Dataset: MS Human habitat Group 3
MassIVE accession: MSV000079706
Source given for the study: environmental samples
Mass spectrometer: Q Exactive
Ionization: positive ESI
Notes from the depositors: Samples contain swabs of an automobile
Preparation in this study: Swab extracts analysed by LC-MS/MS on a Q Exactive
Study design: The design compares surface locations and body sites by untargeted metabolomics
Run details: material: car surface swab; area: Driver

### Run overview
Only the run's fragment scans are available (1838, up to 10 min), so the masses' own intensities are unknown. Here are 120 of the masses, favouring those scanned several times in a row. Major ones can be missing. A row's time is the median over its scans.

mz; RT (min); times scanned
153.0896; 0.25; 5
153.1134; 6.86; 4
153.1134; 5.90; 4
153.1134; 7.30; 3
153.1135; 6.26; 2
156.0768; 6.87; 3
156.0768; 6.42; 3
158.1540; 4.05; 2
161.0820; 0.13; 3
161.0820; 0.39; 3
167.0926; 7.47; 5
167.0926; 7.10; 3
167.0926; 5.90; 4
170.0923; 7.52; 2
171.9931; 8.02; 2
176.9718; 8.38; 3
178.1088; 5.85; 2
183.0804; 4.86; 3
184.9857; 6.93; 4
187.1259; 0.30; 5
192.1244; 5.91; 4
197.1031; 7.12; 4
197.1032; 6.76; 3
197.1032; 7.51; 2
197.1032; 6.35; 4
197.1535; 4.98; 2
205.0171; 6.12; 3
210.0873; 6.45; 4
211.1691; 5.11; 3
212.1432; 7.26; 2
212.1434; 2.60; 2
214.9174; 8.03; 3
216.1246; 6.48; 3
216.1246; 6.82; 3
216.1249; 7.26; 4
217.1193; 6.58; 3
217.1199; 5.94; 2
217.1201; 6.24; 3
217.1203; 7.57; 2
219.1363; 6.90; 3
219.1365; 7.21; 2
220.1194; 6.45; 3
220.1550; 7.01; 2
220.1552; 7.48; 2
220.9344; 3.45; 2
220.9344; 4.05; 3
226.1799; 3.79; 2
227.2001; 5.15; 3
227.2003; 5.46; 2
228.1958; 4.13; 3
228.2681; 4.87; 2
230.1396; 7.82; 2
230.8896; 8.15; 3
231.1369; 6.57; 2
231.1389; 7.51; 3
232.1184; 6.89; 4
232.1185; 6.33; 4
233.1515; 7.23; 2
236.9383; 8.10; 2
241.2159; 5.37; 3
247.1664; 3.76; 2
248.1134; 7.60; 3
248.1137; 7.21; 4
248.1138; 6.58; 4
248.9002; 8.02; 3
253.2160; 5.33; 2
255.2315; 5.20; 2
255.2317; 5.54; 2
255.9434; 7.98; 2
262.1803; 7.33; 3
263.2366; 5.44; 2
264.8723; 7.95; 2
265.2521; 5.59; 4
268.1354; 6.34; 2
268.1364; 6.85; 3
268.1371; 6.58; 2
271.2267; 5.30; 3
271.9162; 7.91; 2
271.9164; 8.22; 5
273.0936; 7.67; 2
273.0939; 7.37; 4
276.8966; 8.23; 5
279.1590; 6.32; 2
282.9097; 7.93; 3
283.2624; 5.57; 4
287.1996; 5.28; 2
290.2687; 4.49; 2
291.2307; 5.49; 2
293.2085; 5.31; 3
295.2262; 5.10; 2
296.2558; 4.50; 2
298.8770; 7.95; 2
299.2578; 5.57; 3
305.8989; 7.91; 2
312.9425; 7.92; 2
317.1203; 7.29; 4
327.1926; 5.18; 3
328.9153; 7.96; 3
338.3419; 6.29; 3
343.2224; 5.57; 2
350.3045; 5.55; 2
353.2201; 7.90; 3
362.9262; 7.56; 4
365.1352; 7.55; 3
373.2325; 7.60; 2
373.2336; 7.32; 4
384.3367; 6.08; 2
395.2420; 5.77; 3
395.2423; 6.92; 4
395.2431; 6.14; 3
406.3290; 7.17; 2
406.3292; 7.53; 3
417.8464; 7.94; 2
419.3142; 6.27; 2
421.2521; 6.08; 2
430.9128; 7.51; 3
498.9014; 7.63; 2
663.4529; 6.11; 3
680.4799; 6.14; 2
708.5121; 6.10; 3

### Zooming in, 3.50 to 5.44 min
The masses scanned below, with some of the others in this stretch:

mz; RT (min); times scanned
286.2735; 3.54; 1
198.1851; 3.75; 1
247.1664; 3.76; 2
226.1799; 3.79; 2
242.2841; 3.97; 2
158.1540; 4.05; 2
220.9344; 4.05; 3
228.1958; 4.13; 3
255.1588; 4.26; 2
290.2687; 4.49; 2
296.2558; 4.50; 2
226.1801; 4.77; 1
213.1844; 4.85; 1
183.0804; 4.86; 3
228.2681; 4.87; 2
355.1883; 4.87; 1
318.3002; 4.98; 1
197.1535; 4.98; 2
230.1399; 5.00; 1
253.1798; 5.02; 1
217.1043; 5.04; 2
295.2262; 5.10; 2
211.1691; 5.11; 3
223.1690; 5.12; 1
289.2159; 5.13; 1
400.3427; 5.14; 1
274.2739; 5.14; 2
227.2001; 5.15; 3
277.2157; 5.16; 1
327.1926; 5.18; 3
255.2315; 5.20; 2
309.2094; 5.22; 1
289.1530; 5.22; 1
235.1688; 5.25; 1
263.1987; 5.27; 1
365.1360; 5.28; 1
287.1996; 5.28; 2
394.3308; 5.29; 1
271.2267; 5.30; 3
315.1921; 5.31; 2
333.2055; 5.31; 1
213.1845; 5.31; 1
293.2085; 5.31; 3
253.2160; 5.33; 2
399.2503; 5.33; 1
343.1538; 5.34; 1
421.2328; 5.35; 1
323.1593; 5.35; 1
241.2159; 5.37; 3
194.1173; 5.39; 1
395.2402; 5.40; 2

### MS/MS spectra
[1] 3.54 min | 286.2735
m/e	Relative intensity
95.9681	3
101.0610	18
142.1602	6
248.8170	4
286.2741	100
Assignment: Composition C17H36NO2+; not identified further. Estimated probability 0.91.
Peak formulas, by exact mass:
m/z 101.0610 C5H9O2+
m/z 142.1602 C9H20N+
m/z 286.2741 precursor

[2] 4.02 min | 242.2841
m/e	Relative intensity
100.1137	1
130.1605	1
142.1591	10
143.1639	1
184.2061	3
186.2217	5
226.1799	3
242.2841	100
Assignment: Best structure, with high confidence: Tetrabutylammonium, CCCC[N+](CCCC)(CCCC)CCCC (C16H36N, [M]+). Estimated probability 0.95.
Candidates for C16H36N [M]+, with the chance of each:
Tetrabutylammonium, CCCC[N+](CCCC)(CCCC)CCCC (0.95)
not listed (0.05)
Peak formulas, by exact mass:
m/z 142.1591 C9H20N+
m/z 184.2061 C12H26N+ loss of C4H10
m/z 186.2217 C12H28N+ loss of C4H8
m/z 242.2841 precursor

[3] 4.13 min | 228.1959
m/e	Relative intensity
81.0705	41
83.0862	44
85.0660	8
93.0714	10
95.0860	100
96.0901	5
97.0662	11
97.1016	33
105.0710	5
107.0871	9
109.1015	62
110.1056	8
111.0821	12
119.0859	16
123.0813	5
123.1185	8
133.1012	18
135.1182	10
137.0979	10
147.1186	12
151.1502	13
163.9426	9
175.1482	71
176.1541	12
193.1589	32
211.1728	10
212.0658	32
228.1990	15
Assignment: Composition C13H26NO2+; not identified further. Estimated probability 1.00. Class: Fatty Acyls.
Peak formulas, by exact mass:
m/z 81.0705 C6H9+
m/z 83.0862 C6H11+
m/z 85.0660 C5H9O+
m/z 95.0860 C7H11+
m/z 97.1016 C7H13+
m/z 105.0710 C8H9+
m/z 109.1015 C8H13+
m/z 119.0859 C9H11+
m/z 123.0813 C8H11O+
m/z 133.1012 C10H13+
m/z 135.1182 C10H15+
m/z 175.1482 C13H19+ loss of 2 H2O + NH3
m/z 193.1589 C13H21O+ loss of H2O + NH3
m/z 228.1990 precursor

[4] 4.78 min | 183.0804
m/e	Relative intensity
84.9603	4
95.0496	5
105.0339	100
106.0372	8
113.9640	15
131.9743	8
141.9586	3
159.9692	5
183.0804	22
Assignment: Best structure, with high confidence: Benzophenone, O=C(c1ccccc1)c1ccccc1 (C13H10O, [M+H]+). Estimated probability 0.96.
Candidates for C13H10O [M+H]+, with the chance of each:
Benzophenone, O=C(c1ccccc1)c1ccccc1 (0.96)
not listed (0.04)
Peak formulas, by exact mass:
m/z 95.0496 C6H7O+ loss of C7H4
m/z 105.0339 C7H5O+ benzoyl
m/z 183.0804 precursor

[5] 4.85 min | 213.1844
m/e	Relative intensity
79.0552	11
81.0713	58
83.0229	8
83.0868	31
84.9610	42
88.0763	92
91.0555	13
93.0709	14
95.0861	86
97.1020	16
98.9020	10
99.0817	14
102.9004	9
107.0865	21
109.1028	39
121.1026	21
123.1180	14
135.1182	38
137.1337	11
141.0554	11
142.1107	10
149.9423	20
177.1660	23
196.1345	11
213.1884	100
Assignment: Small ions: 97.1020 C7H13+, 95.0861 C7H11+.

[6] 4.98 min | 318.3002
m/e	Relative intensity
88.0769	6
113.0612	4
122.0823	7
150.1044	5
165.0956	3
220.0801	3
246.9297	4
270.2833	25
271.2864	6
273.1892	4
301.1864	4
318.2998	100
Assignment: Ion formula probably C18H40NO3+. This spectrum alone may not be enough to confirm it.

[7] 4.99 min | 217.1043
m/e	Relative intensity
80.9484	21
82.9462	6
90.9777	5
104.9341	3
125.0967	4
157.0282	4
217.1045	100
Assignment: Likely inorganic or metal-containing ion. Estimated probability 0.80.

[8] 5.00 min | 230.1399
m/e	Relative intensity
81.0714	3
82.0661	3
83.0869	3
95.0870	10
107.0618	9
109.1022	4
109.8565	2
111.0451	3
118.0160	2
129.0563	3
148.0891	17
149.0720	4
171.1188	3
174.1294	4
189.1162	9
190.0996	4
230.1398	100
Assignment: Ion formula probably C12H16N5+. This spectrum alone may not be enough to confirm it.

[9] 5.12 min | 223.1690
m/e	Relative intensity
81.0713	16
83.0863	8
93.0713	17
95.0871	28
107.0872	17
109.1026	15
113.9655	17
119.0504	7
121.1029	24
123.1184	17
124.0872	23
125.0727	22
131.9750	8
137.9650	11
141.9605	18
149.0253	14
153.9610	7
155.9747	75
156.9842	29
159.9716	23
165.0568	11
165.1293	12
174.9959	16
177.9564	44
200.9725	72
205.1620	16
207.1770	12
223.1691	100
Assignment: Ion formula probably C14H23O2+. Some main peaks are unassigned, so the spectrum may be mixed.

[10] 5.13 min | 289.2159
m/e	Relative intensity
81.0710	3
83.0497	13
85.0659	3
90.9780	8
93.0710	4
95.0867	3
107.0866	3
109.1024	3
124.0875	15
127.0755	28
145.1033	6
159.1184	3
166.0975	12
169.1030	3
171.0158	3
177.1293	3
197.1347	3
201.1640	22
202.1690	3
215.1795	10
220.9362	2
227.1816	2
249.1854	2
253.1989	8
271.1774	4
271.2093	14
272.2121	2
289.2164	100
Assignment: Composition C19H29O2+; not identified further. Estimated probability 0.94.
Peak formulas, by exact mass:
m/z 81.0710 C6H9+
m/z 83.0497 C5H7O+
m/z 85.0659 C5H9O+
m/z 93.0710 C7H9+
m/z 95.0867 C7H11+
m/z 107.0866 C8H11+
m/z 109.1024 C8H13+
m/z 127.0755 C7H11O2+
m/z 201.1640 C15H21+ loss of C4H8O2
m/z 215.1795 C16H23+ loss of C3H6O2
m/z 249.1854 C16H25O2+ loss of C3H4
m/z 289.2164 precursor

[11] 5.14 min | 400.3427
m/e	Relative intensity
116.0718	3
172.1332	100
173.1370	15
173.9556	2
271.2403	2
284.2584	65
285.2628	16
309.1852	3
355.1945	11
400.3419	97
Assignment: Ranked ion formulas (unconfirmed): C23H46NO4+, score 0.76. The first would be C23H45NO4 as [M+H]+. Assuming C23H46NO4+: assigned ions: 284.2584 C17H34NO2+, 172.1332 C9H18NO2+.

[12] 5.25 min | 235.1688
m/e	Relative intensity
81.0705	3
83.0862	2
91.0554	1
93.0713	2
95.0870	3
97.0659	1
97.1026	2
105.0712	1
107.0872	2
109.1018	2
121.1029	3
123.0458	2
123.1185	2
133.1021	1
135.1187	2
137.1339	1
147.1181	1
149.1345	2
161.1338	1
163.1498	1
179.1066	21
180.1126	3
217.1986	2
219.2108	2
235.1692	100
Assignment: C15H23O2+; most likely C15H22O2 as [M+H]+. No structure assigned. Estimated probability 0.79.
Peak formulas, by exact mass:
m/z 81.0705 C6H9+
m/z 83.0862 C6H11+
m/z 109.1018 C8H13+
m/z 133.1021 C10H13+
m/z 137.1339 C10H17+ loss of C5H6O2
m/z 161.1338 C12H17+ loss of C3H6O2
m/z 179.1066 C11H15O2+ loss of C4H8
m/z 235.1692 precursor

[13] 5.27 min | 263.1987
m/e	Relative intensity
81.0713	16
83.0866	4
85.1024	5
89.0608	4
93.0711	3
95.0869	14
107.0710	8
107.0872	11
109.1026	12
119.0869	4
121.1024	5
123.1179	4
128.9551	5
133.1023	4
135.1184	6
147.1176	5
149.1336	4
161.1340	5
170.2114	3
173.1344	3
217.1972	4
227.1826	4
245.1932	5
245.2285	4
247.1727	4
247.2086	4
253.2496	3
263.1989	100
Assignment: Small ions: 107.0710 C4H11O3+.

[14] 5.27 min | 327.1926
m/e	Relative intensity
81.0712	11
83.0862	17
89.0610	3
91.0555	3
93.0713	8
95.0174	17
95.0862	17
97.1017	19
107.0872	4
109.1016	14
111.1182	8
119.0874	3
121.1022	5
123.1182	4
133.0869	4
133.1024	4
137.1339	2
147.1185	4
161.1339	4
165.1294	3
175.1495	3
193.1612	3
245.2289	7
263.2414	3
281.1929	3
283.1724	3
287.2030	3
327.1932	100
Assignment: Ion formula probably C19H28NaO3+. Another ion of the same compound would help confirm this. Estimated probability 0.90.
Peak formulas, by exact mass:
m/z 83.0862 C6H11+
m/z 91.0555 C7H7+
m/z 95.0862 C7H11+
m/z 97.1017 C7H13+
m/z 109.1016 C8H13+
m/z 111.1182 C8H15+
m/z 121.1022 C9H13+
m/z 123.1182 C9H15+
m/z 133.1024 C10H13+
m/z 137.1339 C10H17+
m/z 161.1339 C12H17+
m/z 175.1495 C13H19+
m/z 327.1932 precursor

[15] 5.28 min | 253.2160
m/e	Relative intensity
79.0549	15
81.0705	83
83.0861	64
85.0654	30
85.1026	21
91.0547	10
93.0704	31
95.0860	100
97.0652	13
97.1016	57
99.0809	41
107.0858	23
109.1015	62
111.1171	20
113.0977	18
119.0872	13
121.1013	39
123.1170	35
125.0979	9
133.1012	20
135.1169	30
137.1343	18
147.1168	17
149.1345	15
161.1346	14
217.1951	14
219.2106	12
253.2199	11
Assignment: Level 3: related to FA 20:2, with -C4H8 (-56.0626 Da). So [M+H]+ of C16H28O2. Probably C4H8 fewer (shorter chain); the site is not known. The scaffold is a hypothesis.
Peak formulas, by exact mass:
m/z 79.0549 C6H7+
m/z 81.0705 C6H9+
m/z 83.0861 C6H11+
m/z 85.0654 C5H9O+
m/z 91.0547 C7H7+
m/z 93.0704 C7H9+
m/z 95.0860 C7H11+
m/z 97.0652 C6H9O+
m/z 97.1016 C7H13+
m/z 99.0809 C6H11O+
m/z 107.0858 C8H11+
m/z 109.1015 C8H13+
m/z 111.1171 C8H15+
m/z 121.1013 C9H13+
m/z 123.1170 C9H15+
m/z 133.1012 C10H13+
m/z 135.1169 C10H15+
m/z 217.1951 C16H25+ loss of 2 H2O
m/z 253.2199 precursor

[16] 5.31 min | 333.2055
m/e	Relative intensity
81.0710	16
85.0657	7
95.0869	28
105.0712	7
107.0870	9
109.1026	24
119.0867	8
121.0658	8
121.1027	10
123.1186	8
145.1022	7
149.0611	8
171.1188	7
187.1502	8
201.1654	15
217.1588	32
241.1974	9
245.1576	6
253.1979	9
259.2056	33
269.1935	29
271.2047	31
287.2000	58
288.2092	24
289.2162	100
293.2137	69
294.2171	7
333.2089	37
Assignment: C20H29O4+; most likely C20H28O4 as [M+H]+. No structure assigned.

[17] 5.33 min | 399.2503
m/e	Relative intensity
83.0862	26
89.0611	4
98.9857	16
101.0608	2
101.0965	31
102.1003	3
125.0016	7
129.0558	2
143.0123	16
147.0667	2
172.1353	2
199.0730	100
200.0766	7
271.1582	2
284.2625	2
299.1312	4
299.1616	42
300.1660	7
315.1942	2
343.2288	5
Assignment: Best structure, with high confidence: Tri(butoxyethyl)phosphate, CCCCOCCOP(=O)(OCCOCCCC)OCCOCCCC (C18H39O7P, [M+H]+). Estimated probability 0.93.
Candidates for C18H39O7P [M+H]+, with the chance of each:
Tri(butoxyethyl)phosphate, CCCCOCCOP(=O)(OCCOCCCC)OCCOCCCC (0.93)
not listed (0.07)
Peak formulas, by exact mass:
m/z 83.0862 C6H11+
m/z 101.0965 C6H13O+ from *CCOCCCC
m/z 199.0730 C6H16O5P+

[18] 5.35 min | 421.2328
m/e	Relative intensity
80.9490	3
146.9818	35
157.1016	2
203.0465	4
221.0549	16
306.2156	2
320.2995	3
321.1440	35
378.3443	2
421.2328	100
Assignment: Elutes with scan 17, and together they fit one molecule, C18H39O7P, as [M+H]+ there and [M+Na]+ here. The ion is then C18H39NaO7P+.
Candidates for C18H39O7P [M+Na]+, with the chance of each:
Tri(butoxyethyl)phosphate, CCCCOCCOP(=O)(OCCOCCCC)OCCOCCCC (0.17)
not listed (0.83)
Peak formulas, by exact mass:
m/z 146.9818 C2H5NaO4P+
m/z 157.1016 C12H13+
m/z 221.0549 C6H15NaO5P+
m/z 321.1440 C12H27NaO6P+
m/z 421.2328 precursor

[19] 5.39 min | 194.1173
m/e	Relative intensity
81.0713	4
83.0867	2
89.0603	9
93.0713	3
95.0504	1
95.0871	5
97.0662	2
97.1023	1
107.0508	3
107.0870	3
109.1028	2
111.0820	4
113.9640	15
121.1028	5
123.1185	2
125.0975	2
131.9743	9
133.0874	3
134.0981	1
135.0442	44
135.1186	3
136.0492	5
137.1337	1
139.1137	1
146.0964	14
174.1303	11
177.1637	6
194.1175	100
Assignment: C11H16NO2+; most likely C11H15NO2 as [M+H]+. No structure assigned. Estimated probability 0.80.
Peak formulas, by exact mass:
m/z 83.0867 C6H11+
m/z 125.0975 C8H13O+ loss of C3H3NO
m/z 135.0442 C8H7O2+ loss of C3H9N
m/z 146.0964 C10H12N+ loss of CH4O2
m/z 194.1175 precursor

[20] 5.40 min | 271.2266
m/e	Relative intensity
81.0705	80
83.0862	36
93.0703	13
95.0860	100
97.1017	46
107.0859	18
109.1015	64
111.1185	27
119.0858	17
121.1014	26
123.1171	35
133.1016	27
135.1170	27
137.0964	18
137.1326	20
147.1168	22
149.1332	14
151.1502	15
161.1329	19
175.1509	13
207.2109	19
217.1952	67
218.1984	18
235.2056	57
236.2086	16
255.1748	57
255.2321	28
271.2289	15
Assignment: C16H31O3+; most likely C16H30O3 as [M+H]+. No structure assigned. Estimated probability 0.93.
Peak formulas, by exact mass:
m/z 81.0705 C6H9+
m/z 83.0862 C6H11+
m/z 93.0703 C7H9+
m/z 95.0860 C7H11+
m/z 97.1017 C7H13+
m/z 107.0859 C8H11+
m/z 109.1015 C8H13+
m/z 119.0858 C9H11+
m/z 121.1014 C9H13+
m/z 123.1171 C9H15+
m/z 133.1016 C10H13+
m/z 135.1170 C10H15+
m/z 137.0964 C9H13O+
m/z 137.1326 C10H17+
m/z 147.1168 C11H15+
m/z 149.1332 C11H17+
m/z 207.2109 C15H27+ loss of CH2O2 + H2O
m/z 217.1952 C16H25+ loss of 3 H2O
m/z 235.2056 C16H27O+ loss of 2 H2O
m/z 271.2289 precursor

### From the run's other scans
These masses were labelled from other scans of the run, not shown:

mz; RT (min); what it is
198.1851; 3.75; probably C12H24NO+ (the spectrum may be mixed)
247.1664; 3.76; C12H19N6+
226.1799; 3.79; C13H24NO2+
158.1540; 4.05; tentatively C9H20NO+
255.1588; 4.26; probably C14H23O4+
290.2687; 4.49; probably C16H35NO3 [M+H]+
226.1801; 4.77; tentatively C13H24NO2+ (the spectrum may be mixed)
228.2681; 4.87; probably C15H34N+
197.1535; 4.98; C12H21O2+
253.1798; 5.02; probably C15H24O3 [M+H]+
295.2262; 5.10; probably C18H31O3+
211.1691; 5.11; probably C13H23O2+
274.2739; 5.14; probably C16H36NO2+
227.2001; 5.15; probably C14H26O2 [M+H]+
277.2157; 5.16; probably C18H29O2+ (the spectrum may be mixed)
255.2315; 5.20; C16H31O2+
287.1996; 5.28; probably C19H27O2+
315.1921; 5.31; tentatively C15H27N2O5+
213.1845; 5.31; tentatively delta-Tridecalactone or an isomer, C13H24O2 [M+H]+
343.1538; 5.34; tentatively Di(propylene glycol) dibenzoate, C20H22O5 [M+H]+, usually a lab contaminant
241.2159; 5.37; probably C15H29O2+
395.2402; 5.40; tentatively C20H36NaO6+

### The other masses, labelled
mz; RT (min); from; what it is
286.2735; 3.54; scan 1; C17H36NO2+
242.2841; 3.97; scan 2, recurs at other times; Tetrabutylammonium, C16H36N [M]+, usually a lab contaminant (perhaps background, or a peak's tail)
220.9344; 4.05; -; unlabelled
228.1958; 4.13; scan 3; C13H26NO2+
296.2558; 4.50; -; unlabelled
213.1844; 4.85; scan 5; unlabelled
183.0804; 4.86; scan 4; Benzophenone, C13H10O [M+H]+, usually a lab contaminant
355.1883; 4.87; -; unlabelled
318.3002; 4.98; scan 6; tentatively C18H40NO3+
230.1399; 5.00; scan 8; tentatively C12H16N5+
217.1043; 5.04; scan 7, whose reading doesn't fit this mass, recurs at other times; unlabelled (perhaps background, or a peak's tail)
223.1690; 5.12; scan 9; tentatively C14H23O2+ (the spectrum may be mixed)
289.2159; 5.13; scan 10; C19H29O2+
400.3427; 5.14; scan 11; unlabelled
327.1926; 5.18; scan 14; tentatively C19H28NaO3+
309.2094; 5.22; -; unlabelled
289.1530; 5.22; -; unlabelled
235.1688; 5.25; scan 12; probably C15H22O2 [M+H]+
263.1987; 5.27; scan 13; unlabelled
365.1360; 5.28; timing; probably [M+Na]+ of the molecule that gives 343.1538 (tentatively Di(propylene glycol) dibenzoate), usually a lab contaminant
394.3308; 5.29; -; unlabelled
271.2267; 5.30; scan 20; probably C16H30O3 [M+H]+
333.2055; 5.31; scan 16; probably C20H28O4 [M+H]+
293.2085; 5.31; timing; probably [M+Na]+ of the molecule that gives 271.2267 (C16H30O3)
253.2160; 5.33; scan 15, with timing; probably [M+H-H2O]+ of the molecule that gives 271.2267 (C16H30O3)
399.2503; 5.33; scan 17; Tri(butoxyethyl)phosphate, C18H39O7P [M+H]+, usually a lab contaminant
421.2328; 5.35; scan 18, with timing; probably [M+Na]+ of the molecule that gives 399.2503 (Tri(butoxyethyl)phosphate), usually a lab contaminant
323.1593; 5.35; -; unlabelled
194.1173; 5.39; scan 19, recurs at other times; probably C11H15NO2 [M+H]+ (perhaps background, or a peak's tail)

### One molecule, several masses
- At 5.30 min, 3 masses probably come from one molecule, C16H30O3: 271.2267 [M+H]+, 293.2085 [M+Na]+ and 253.2160 [M+H-H2O]+.
- At 5.33 min, 2 masses probably come from one molecule, Tri(butoxyethyl)phosphate (C18H39O7P), usually a lab contaminant: 399.2503 [M+H]+ and 421.2328 [M+Na]+.
- At 5.34 min, 2 masses probably come from one molecule, tentatively Di(propylene glycol) dibenzoate (C20H22O5), usually a lab contaminant: 343.1538 [M+H]+ and 365.1360 [M+Na]+.